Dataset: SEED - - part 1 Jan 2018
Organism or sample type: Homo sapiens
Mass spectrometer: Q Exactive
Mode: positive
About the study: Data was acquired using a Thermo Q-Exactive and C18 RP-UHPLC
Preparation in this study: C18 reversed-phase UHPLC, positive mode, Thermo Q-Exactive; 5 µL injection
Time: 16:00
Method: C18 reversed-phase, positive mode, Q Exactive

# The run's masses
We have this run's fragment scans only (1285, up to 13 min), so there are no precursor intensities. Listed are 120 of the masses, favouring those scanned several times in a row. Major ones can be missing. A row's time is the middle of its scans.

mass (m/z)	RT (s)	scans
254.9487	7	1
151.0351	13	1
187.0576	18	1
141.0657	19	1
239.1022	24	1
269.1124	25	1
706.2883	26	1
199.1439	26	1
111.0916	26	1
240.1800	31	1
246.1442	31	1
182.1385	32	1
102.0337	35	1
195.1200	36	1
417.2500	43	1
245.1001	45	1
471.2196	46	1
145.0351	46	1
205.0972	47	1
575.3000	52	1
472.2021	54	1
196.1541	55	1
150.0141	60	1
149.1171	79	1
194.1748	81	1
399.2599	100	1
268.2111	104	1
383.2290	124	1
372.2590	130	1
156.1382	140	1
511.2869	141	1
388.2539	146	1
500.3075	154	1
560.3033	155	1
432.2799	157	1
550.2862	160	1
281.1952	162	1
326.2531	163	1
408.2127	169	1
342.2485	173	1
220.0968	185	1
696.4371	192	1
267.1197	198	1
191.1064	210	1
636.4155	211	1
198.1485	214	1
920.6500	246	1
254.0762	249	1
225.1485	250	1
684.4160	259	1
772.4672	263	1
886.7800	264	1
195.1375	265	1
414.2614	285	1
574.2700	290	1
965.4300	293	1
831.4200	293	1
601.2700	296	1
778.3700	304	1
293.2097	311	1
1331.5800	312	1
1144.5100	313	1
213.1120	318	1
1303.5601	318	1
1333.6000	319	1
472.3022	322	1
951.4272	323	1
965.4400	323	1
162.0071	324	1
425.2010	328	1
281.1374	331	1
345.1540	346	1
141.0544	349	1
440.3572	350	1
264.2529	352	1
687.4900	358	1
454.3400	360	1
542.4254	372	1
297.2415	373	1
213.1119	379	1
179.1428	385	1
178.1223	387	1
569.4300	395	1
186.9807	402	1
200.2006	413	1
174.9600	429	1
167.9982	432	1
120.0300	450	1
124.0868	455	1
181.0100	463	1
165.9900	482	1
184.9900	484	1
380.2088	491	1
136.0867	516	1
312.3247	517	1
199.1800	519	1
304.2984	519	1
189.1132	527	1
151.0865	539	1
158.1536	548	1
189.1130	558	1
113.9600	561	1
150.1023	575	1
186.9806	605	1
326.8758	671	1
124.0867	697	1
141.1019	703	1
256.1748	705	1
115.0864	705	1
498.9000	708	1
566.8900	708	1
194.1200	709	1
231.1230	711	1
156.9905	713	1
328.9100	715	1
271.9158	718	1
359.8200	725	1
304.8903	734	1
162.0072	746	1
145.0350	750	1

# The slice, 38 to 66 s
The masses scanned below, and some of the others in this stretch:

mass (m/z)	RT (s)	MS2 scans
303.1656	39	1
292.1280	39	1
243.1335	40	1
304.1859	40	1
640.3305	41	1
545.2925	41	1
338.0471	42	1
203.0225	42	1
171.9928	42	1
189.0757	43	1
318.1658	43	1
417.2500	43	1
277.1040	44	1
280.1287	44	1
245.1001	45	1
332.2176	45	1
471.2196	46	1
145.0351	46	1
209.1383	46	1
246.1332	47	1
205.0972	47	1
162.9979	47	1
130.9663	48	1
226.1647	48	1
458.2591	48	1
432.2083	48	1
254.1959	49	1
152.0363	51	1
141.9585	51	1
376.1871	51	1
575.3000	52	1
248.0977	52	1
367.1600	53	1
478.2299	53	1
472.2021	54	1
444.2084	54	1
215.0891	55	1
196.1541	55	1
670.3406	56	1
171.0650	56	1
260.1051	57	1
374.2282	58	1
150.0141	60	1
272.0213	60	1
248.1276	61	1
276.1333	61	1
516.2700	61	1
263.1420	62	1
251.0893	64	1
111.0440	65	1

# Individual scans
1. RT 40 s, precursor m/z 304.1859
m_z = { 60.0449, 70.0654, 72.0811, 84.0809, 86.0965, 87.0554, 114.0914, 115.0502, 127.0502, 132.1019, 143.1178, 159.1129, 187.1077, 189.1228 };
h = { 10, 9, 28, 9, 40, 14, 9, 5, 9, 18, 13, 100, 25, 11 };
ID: Likely formula C13H25N3O5 ([M+H]+, ion C13H26N3O5+). (p = 0.98).
Structure candidates for C13H25N3O5 [M+H]+, most likely first:
  Ser-Val-Val, CC(C)C(NC(=O)C(NC(=O)C(N)CO)C(C)C)C(=O)O: 32%
  something else: 68%
Peak formulas, by exact mass:
  189.1228 C8H17N2O3+
  187.1077 C8H15N2O3+
  159.1129 C7H15N2O2+
  143.1178 C7H15N2O+
  132.1019 C6H14NO2+
  127.0502 C5H7N2O2+
  115.0502 C4H7N2O2+
  114.0914 C6H12NO+
  87.0554 C3H7N2O+
  86.0965 C5H12N+
  84.0809 C5H10N+
  72.0811 C4H10N+
  70.0654 C4H8N+
  60.0449 C2H6NO+

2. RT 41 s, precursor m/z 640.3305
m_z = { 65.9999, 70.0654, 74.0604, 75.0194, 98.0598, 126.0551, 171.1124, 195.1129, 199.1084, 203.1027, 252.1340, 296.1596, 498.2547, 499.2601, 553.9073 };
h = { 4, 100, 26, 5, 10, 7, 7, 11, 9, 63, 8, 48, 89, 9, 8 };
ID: Fragments with one fitting formula: 126.0551 C6H8NO2+, 98.0598 C5H8NO+, 74.0604 C3H8NO+, 70.0654 C4H8N+. No formula scored well. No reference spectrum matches.

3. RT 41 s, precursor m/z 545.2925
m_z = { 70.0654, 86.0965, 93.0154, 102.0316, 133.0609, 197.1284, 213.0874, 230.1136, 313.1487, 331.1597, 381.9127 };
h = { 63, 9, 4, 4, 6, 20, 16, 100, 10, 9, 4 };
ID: Likely formula C23H40N6O9 ([M+H]+, ion C23H41N6O9+). (p = 0.99).
Peak formulas, by exact mass:
  331.1597 C13H23N4O6+
  313.1487 C12H25O9+
  230.1136 C9H16N3O4+
  197.1284 C10H17N2O2+
  133.0609 C4H9N2O3+
  86.0965 C5H12N+
  70.0654 C4H8N+

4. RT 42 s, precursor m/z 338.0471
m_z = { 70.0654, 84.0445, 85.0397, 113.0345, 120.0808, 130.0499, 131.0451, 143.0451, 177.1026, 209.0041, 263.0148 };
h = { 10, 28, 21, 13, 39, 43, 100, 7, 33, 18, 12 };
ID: Neutral losses: C2H5NO2 to 263.0148, C5H7NO3 to 209.0041. Ranked ion formulas (unconfirmed): C10H16N3O6S2+, score 0.78. If right, neutral C10H15N3O6S2, [M+H]+. If C10H16N3O6S2+: fragment formulas: 263.0148 C8H11N2O4S2+, 209.0041 C5H9N2O3S2+, 177.1026 C10H13N2O+, 143.0451 C5H7N2O3+, 131.0451 C4H7N2O3+, 130.0499 C5H8NO3+, 120.0808 C8H10N+, 113.0345 C4H5N2O2+, 85.0397 C3H5N2O+, 84.0445 C4H6NO+, 70.0654 C4H8N+. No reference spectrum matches.

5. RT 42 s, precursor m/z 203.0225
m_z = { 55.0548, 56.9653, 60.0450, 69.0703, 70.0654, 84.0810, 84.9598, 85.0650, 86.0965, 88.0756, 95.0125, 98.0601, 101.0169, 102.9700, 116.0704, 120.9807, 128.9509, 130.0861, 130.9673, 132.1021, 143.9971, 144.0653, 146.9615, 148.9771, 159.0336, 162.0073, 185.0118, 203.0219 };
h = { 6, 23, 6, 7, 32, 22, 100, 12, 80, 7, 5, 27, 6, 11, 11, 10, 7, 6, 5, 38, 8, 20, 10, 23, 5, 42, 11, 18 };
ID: Neutral losses: H2O to 185.0118, C6H10O4 to 56.9653. Fragments with one fitting formula: 98.0601 C5H8NO+, 70.0654 C4H8N+, 60.0450 C2H6NO+, 55.0548 C4H7+. No formula scored well. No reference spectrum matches.

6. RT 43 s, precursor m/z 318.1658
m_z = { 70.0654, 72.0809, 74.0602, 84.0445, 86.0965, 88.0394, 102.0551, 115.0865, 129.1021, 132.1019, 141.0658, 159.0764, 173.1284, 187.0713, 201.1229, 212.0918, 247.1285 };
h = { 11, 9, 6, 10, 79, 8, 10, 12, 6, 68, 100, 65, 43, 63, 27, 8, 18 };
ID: Likely formula C13H23N3O6 ([M+H]+, ion C13H24N3O6+). (p = 1.00).
Peak formulas, by exact mass:
  247.1285 C10H19N2O5+ loss of C3H5NO
  212.0918 C10H14NO4+
  201.1229 C9H17N2O3+
  187.0713 C7H11N2O4+
  173.1284 C8H17N2O2+
  159.0764 C6H11N2O3+
  141.0658 C6H9N2O2+
  132.1019 C6H14NO2+
  129.1021 C6H13N2O+
  115.0865 C5H11N2O+
  102.0551 C4H8NO2+
  88.0394 C3H6NO2+
  86.0965 C5H12N+
  84.0445 C4H6NO+
  74.0602 C3H8NO+
  72.0809 C4H10N+
  70.0654 C4H8N+

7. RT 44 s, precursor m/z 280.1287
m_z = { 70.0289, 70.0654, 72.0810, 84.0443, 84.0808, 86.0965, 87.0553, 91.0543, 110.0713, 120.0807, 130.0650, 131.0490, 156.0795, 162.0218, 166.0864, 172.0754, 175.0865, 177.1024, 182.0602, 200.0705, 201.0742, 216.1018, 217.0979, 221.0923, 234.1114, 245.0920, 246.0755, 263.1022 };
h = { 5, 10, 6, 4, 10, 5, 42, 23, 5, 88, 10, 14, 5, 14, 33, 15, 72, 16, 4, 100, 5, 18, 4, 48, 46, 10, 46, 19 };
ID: [M+H]+ of asparaginyl-phenylalanine (C13H17N3O4); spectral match. NC(=O)CC(N)C(=O)NC(Cc1ccccc1)C(=O)O. Class: Organic acids and derivatives / Carboxylic acids and derivatives.
Peak formulas, by exact mass:
  263.1022 C13H15N2O4+ loss of NH3
  245.0920 C13H13N2O3+ loss of H2O + NH3
  221.0923 C11H13N2O3+ (piece *C(N)C(=O)NC(Cc1ccccc1)C(=O)O)
  217.0979 C12H13N2O2+ loss of CH5NO2
  200.0705 C12H10NO2+
  182.0602 C12H8NO+
  177.1024 C10H13N2O+
  175.0865 C10H11N2O+
  172.0754 C11H10NO+
  166.0864 C9H12NO2+ (piece *NC(Cc1ccccc1)C(=O)O)
  131.0490 C9H7O+
  130.0650 C9H8N+
  120.0807 C8H10N+ phenylalanine immonium
  91.0543 C7H7+ benzyl/tropylium
  87.0553 C3H7N2O+
  86.0965 C5H12N+
  84.0808 C5H10N+
  72.0810 C4H10N+
  70.0654 C4H8N+
  70.0289 C3H4NO+

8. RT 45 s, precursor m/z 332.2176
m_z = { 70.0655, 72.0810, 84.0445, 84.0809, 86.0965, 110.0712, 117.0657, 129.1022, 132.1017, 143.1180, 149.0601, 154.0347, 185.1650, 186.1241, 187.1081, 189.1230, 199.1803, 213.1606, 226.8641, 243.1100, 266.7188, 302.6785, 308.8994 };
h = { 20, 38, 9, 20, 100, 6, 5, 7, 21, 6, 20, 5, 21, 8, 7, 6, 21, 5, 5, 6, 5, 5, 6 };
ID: Likely formula C15H29N3O5 ([M+H]+, ion C15H30N3O5+). (p = 0.91).
Structure candidates for C15H29N3O5 [M+H]+, most likely first:
  Leu-Val-Thr, CC(C)CC(N)C(=O)NC(C(=O)NC(C(=O)O)C(C)O)C(C)C: 8%
  Ile-Val-Thr, CCC(C)C(N)C(=O)NC(C(=O)NC(C(=O)O)C(C)O)C(C)C: 3%
  something else: 89%
Peak formulas, by exact mass:
  213.1606 C11H21N2O2+
  199.1803 C11H23N2O+
  189.1230 C8H17N2O3+
  187.1081 C8H15N2O3+
  186.1241 C8H16N3O2+
  185.1650 C10H21N2O+
  149.0601 C9H9O2+
  143.1180 C7H15N2O+
  132.1017 C6H14NO2+
  129.1022 C6H13N2O+
  117.0657 C4H9N2O2+
  110.0712 C5H8N3+
  86.0965 C5H12N+
  84.0809 C5H10N+
  84.0445 C4H6NO+
  72.0810 C4H10N+
  70.0655 C4H8N+

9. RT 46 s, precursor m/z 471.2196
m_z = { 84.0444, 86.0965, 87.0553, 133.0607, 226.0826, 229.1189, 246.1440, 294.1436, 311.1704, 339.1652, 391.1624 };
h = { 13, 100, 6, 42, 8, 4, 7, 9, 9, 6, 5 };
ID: Likely formula C19H30N6O8 ([M+H]+, ion C19H31N6O8+). (p = 0.99). Likely class: Polypeptides.
Structure candidates for C19H30N6O8 [M+H]+, most likely first:
  CC(C)CC(NC(=O)C(CC(N)=O)NC(=O)C1CCC(=O)N1)C(=O)NC(CC(N)=O)C(=O)O (in silico): 20%
  something else: 80%
Peak formulas, by exact mass:
  391.1624 C18H23N4O6+
  339.1652 C15H23N4O5+
  294.1436 C14H20N3O4+
  246.1440 C10H20N3O4+
  226.0826 C9H12N3O4+
  133.0607 C4H9N2O3+
  87.0553 C3H7N2O+
  86.0965 C5H12N+
  84.0444 C4H6NO+

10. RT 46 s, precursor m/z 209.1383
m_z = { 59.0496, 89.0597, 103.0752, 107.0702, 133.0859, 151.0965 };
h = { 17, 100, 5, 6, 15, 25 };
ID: The ion is C9H21O5+. (p = 1.00). Likely class: Organooxygen compounds.
Peak formulas, by exact mass:
  151.0965 C6H15O4+ loss of C3H6O
  133.0859 C6H13O3+ loss of C3H8O2
  107.0702 C4H11O3+
  103.0752 C5H11O2+
  89.0597 C4H9O2+
  59.0496 C3H7O+

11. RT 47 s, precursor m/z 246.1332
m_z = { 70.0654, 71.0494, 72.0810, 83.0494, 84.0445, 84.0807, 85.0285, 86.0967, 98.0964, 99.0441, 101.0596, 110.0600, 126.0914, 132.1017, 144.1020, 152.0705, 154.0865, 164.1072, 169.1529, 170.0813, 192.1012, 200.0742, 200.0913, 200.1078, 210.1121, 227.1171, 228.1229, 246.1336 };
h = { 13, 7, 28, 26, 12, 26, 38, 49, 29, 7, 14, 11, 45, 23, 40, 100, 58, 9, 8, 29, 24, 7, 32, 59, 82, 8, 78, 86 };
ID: The ion is C11H20NO5+. (p = 0.99).
Peak formulas, by exact mass:
  246.1336 precursor
  228.1229 C11H18NO4+ loss of H2O
  210.1121 C11H16NO3+ loss of 2 H2O
  200.0913 C9H14NO4+ loss of C2H6O
  192.1012 C11H14NO2+ loss of 3 H2O
  170.0813 C8H12NO3+ loss of C3H8O2
  164.1072 C10H14NO+
  154.0865 C8H12NO2+ loss of C3H8O3
  152.0705 C8H10NO2+
  144.1020 C7H14NO2+
  132.1017 C6H14NO2+
  126.0914 C7H12NO+
  110.0600 C6H8NO+
  101.0596 C5H9O2+
  99.0441 C5H7O2+
  98.0964 C6H12N+
  86.0967 C5H12N+
  85.0285 C4H5O2+
  84.0807 C5H10N+
  84.0445 C4H6NO+
  83.0494 C5H7O+
  72.0810 C4H10N+
  71.0494 C4H7O+
  70.0654 C4H8N+

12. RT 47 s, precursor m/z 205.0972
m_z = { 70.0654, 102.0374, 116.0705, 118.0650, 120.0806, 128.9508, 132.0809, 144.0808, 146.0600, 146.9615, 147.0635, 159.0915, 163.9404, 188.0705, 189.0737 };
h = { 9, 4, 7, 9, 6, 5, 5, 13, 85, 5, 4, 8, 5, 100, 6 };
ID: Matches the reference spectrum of Tryptophan. Formula C11H12N2O2, ion [M+H]+, structure NC(Cc1c[nH]c2ccccc12)C(=O)O. Could also be O=C(O)CNCc1c[nH]c2ccccc12. (Organoheterocyclic compounds > Indoles and derivatives).
Peak formulas, by exact mass:
  188.0705 C11H10NO2+ loss of NH3
  159.0915 C10H11N2+ loss of CH2O2
  146.0600 C9H8NO+ loss of C2H5NO
  144.0808 C10H10N+ loss of CH3NO2
  132.0809 C9H10N+ loss of C2H3NO2
  118.0650 C8H8N+ loss of C3H5NO2

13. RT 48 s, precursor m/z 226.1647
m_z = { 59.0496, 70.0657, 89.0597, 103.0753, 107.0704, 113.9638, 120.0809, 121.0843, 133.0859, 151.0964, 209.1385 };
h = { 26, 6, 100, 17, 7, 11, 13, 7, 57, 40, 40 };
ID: Likely formula C9H20O5 ([M+NH4]+, ion C9H24NO5+). (p = 0.97). Likely class: Organooxygen compounds.
Structure candidates for C9H20O5 [M+NH4]+, most likely first:
  COCCOCCOCCOCCO: 45%
  3-[2-[2-(2-hydroxyethoxy)ethoxy]ethoxy]propan-1-ol, OCCCOCCOCCOCCO (in silico): 5%
  1-[2-[2-(2-hydroxyethoxy)ethoxy]ethoxy]propan-2-ol, CC(O)COCCOCCOCCO (in silico): 3%
  something else: 47%
Peak formulas, by exact mass:
  209.1385 C9H21O5+ loss of NH3
  151.0964 C6H15O4+ loss of C3H9NO
  133.0859 C6H13O3+
  107.0704 C4H11O3+
  103.0753 C5H11O2+
  89.0597 C4H9O2+
  59.0496 C3H7O+

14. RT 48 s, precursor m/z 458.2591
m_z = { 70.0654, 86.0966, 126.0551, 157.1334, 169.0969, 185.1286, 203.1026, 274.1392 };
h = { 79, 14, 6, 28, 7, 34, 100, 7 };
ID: Tentatively CC(C)CC(NC(=O)C(C)NC(=O)C1CCCN1C(=O)C(N)CO)C(=O)NC(C)C(=O)O or a related isomer (C20H35N5O7, [M+H]+). (p = 0.51). Likely class: Polypeptides.
Peak formulas, by exact mass:
  274.1392 C11H20N3O5+
  203.1026 C8H15N2O4+
  185.1286 C9H17N2O2+
  169.0969 C8H13N2O2+
  157.1334 C8H17N2O+
  126.0551 C6H8NO2+
  86.0966 C5H12N+
  70.0654 C4H8N+

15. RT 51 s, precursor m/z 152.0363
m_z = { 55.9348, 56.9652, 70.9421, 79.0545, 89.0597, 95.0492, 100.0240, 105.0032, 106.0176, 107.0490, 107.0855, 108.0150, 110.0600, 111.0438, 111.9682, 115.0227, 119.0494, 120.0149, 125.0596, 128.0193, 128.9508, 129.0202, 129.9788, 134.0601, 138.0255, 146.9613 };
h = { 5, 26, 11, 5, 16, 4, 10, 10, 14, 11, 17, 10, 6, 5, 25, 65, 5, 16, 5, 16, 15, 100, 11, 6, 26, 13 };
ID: Fragments with one fitting formula: 89.0597 C4H9O2+. No formula scored well. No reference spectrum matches.

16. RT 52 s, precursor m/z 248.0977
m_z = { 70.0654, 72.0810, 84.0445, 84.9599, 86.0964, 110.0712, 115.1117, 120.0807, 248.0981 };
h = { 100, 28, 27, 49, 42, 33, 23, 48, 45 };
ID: Fragments with one fitting formula: 110.0712 C5H8N3+. No formula scored well. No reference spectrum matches.

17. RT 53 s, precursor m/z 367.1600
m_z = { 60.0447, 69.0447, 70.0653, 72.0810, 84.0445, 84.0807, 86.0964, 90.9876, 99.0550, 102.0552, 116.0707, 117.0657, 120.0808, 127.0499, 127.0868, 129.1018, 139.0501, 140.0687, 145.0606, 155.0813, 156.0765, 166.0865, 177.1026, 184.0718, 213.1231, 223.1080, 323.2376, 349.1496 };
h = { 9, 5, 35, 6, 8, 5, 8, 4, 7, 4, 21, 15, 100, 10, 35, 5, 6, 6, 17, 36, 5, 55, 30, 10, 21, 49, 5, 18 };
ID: Likely formula C16H22N4O6 ([M+H]+, ion C16H23N4O6+). (p = 0.83).
Structure candidates for C16H22N4O6 [M+H]+, most likely first:
  NC(CO)C(=O)NCC(=O)NCC(=O)NC(Cc1ccccc1)C(=O)O: 38%
  something else: 62%
Peak formulas, by exact mass:
  349.1496 C16H21N4O5+ loss of H2O
  223.1080 C11H15N2O3+
  213.1231 C10H17N2O3+
  184.0718 C7H10N3O3+
  177.1026 C10H13N2O+
  166.0865 C9H12NO2+
  156.0765 C6H10N3O2+
  155.0813 C7H11N2O2+
  145.0606 C5H9N2O3+
  139.0501 C6H7N2O2+
  129.1018 C6H13N2O+
  127.0868 C6H11N2O+
  127.0499 C5H7N2O2+
  120.0808 C8H10N+
  117.0657 C4H9N2O2+
  116.0707 C5H10NO2+
  102.0552 C4H8NO2+
  99.0550 C4H7N2O+
  86.0964 C5H12N+
  84.0807 C5H10N+
  84.0445 C4H6NO+
  72.0810 C4H10N+
  70.0653 C4H8N+
  69.0447 C3H5N2+
  60.0447 C2H6NO+

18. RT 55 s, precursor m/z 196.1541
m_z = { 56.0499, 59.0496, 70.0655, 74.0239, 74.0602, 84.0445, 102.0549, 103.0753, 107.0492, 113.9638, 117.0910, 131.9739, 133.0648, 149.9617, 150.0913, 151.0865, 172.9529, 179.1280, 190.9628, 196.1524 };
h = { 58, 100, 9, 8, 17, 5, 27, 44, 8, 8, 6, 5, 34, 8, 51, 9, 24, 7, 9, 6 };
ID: The ion is C8H22NO4+. (p = 1.00). Likely class: Organooxygen compounds.
Peak formulas, by exact mass:
  196.1524 precursor
  179.1280 C8H19O4+ loss of NH3
  117.0910 C6H13O2+
  103.0753 C5H11O2+
  59.0496 C3H7O+

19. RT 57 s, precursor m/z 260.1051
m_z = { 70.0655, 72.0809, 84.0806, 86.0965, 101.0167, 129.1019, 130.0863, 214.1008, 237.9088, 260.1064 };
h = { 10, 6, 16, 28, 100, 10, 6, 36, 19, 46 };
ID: Neutral losses: CH2O2 to 214.1008. Fragments with one fitting formula: 130.0863 C6H12NO2+, 129.1019 C6H13N2O+, 86.0965 C5H12N+, 84.0806 C5H10N+, 72.0809 C4H10N+, 70.0655 C4H8N+. Ranked ion formulas (unconfirmed): C10H18N3O3S+, score 0.48. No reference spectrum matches.

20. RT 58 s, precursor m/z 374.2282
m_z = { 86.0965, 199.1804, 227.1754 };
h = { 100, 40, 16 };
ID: Tentatively Ile-Ile-Glu, CCC(C)C(N)C(=O)NC(C(=O)NC(CCC(=O)O)C(=O)O)C(C)CC or a related isomer (C17H31N3O6, [M+H]+). (p = 0.51).
Structure candidates for C17H31N3O6 [M+H]+, most likely first:
  Ile-Ile-Glu, CCC(C)C(N)C(=O)NC(C(=O)NC(CCC(=O)O)C(=O)O)C(C)CC: 8%
  Leu-Leu-Glu, CC(C)CC(N)C(=O)NC(CC(C)C)C(=O)NC(CCC(=O)O)C(=O)O: 8%
  Ile-Leu-Glu, CCC(C)C(N)C(=O)NC(CC(C)C)C(=O)NC(CCC(=O)O)C(=O)O: 7%
  Leu-Ile-Glu, CCC(C)C(NC(=O)C(N)CC(C)C)C(=O)NC(CCC(=O)O)C(=O)O: 5%
  something else: 72%
Peak formulas, by exact mass:
  227.1754 C12H23N2O2+
  199.1804 C11H23N2O+
  86.0965 C5H12N+

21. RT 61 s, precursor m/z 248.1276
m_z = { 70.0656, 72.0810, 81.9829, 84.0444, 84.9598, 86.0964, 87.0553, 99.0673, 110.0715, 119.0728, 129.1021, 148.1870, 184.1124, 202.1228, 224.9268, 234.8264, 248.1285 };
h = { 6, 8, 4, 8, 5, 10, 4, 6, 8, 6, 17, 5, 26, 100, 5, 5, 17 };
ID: Likely formula C14H17NO3 ([M+H]+, ion C14H18NO3+). (p = 0.72).
Structure candidates for C14H17NO3 [M+H]+, most likely first:
  3-Methyl-2-(1-oxoisoindolin-2-yl)pentanoic acid, CCC(C)C(C(=O)O)N1Cc2ccccc2C1=O: 16%
  4-methyl-2-(1-oxoisoindolin-2-yl)pentanoic acid, CC(C)CC(C(=O)O)N1Cc2ccccc2C1=O: 4%
  something else: 80%
Peak formulas, by exact mass:
  248.1285 precursor
  202.1228 C13H16NO+ loss of CH2O2
  184.1124 C13H14N+ loss of CH2O2 + H2O
  86.0964 C5H12N+
  84.0444 C4H6NO+
  72.0810 C4H10N+
  70.0656 C4H8N+

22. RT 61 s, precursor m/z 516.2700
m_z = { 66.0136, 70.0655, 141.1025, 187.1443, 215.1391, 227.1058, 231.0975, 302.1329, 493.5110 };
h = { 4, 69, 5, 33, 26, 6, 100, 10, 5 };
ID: Fragments with one fitting formula: 141.1025 C7H13N2O+, 70.0655 C4H8N+. Ranked ion formulas (unconfirmed): C27H38N3O7+, score 0.41. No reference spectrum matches.

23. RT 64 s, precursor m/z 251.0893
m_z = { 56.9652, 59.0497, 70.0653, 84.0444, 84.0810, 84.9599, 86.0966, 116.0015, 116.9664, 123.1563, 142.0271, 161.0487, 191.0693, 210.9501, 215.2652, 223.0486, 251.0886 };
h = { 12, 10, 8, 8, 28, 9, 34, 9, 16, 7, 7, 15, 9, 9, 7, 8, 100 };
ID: Neutral losses: C2H4O2 to 191.0693. Fragments with one fitting formula: 86.0966 C5H12N+, 84.0810 C5H10N+, 84.0444 C4H6NO+, 70.0653 C4H8N+, 59.0497 C3H7O+. No formula scored well. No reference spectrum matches.

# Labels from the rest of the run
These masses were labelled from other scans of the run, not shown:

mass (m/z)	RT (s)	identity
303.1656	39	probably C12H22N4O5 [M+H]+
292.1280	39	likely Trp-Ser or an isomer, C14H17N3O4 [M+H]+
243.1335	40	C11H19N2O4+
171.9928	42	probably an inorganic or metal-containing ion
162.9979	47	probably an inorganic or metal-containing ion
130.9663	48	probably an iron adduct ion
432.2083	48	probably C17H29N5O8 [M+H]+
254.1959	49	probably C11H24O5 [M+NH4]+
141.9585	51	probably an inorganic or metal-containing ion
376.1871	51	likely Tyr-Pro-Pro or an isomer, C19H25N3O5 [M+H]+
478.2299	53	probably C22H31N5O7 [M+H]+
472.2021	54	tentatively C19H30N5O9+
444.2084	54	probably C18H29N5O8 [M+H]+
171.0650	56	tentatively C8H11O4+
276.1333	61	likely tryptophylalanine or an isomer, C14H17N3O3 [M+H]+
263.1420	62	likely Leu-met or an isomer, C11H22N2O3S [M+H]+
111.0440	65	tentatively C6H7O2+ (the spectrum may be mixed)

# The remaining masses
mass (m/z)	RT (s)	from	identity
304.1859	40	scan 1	probably C13H25N3O5 [M+H]+
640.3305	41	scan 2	not assigned
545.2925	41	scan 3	probably C23H40N6O9 [M+H]+
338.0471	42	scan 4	not assigned
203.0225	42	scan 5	not assigned
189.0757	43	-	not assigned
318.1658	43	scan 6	probably C13H23N3O6 [M+H]+
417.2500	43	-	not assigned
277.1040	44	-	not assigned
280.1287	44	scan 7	putatively asparaginyl-phenylalanine, C13H17N3O4 [M+H]+
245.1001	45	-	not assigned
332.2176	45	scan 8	probably C15H29N3O5 [M+H]+
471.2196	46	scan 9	probably C19H30N6O8 [M+H]+
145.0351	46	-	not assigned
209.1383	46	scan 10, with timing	probably [M+H]+ of the molecule that gives 226.1647 (C9H20O5)
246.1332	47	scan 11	C11H20NO5+
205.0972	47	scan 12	putatively Tryptophan or an isomer, C11H12N2O2 [M+H]+
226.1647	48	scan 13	probably C9H20O5 [M+NH4]+
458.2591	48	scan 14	tentatively CC(C)CC(NC(=O)C(C)NC(=O)C1CCCN1C(=O)C(N)CO)C(=O)NC(C)C(=O)O or an isomer, C20H35N5O7 [M+H]+
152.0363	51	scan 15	not assigned
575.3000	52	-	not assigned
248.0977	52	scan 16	not assigned
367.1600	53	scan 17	probably C16H22N4O6 [M+H]+
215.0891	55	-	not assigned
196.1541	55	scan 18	C8H22NO4+
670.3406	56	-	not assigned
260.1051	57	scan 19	not assigned
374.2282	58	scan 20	tentatively Ile-Ile-Glu or an isomer, C17H31N3O6 [M+H]+
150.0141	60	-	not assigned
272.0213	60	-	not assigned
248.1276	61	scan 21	probably C14H17NO3 [M+H]+
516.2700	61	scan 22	not assigned
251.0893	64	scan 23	not assigned

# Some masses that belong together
- At 48 s, 2 masses probably come from one molecule, C9H20O5: 226.1647 [M+NH4]+ and 209.1383 [M+H]+.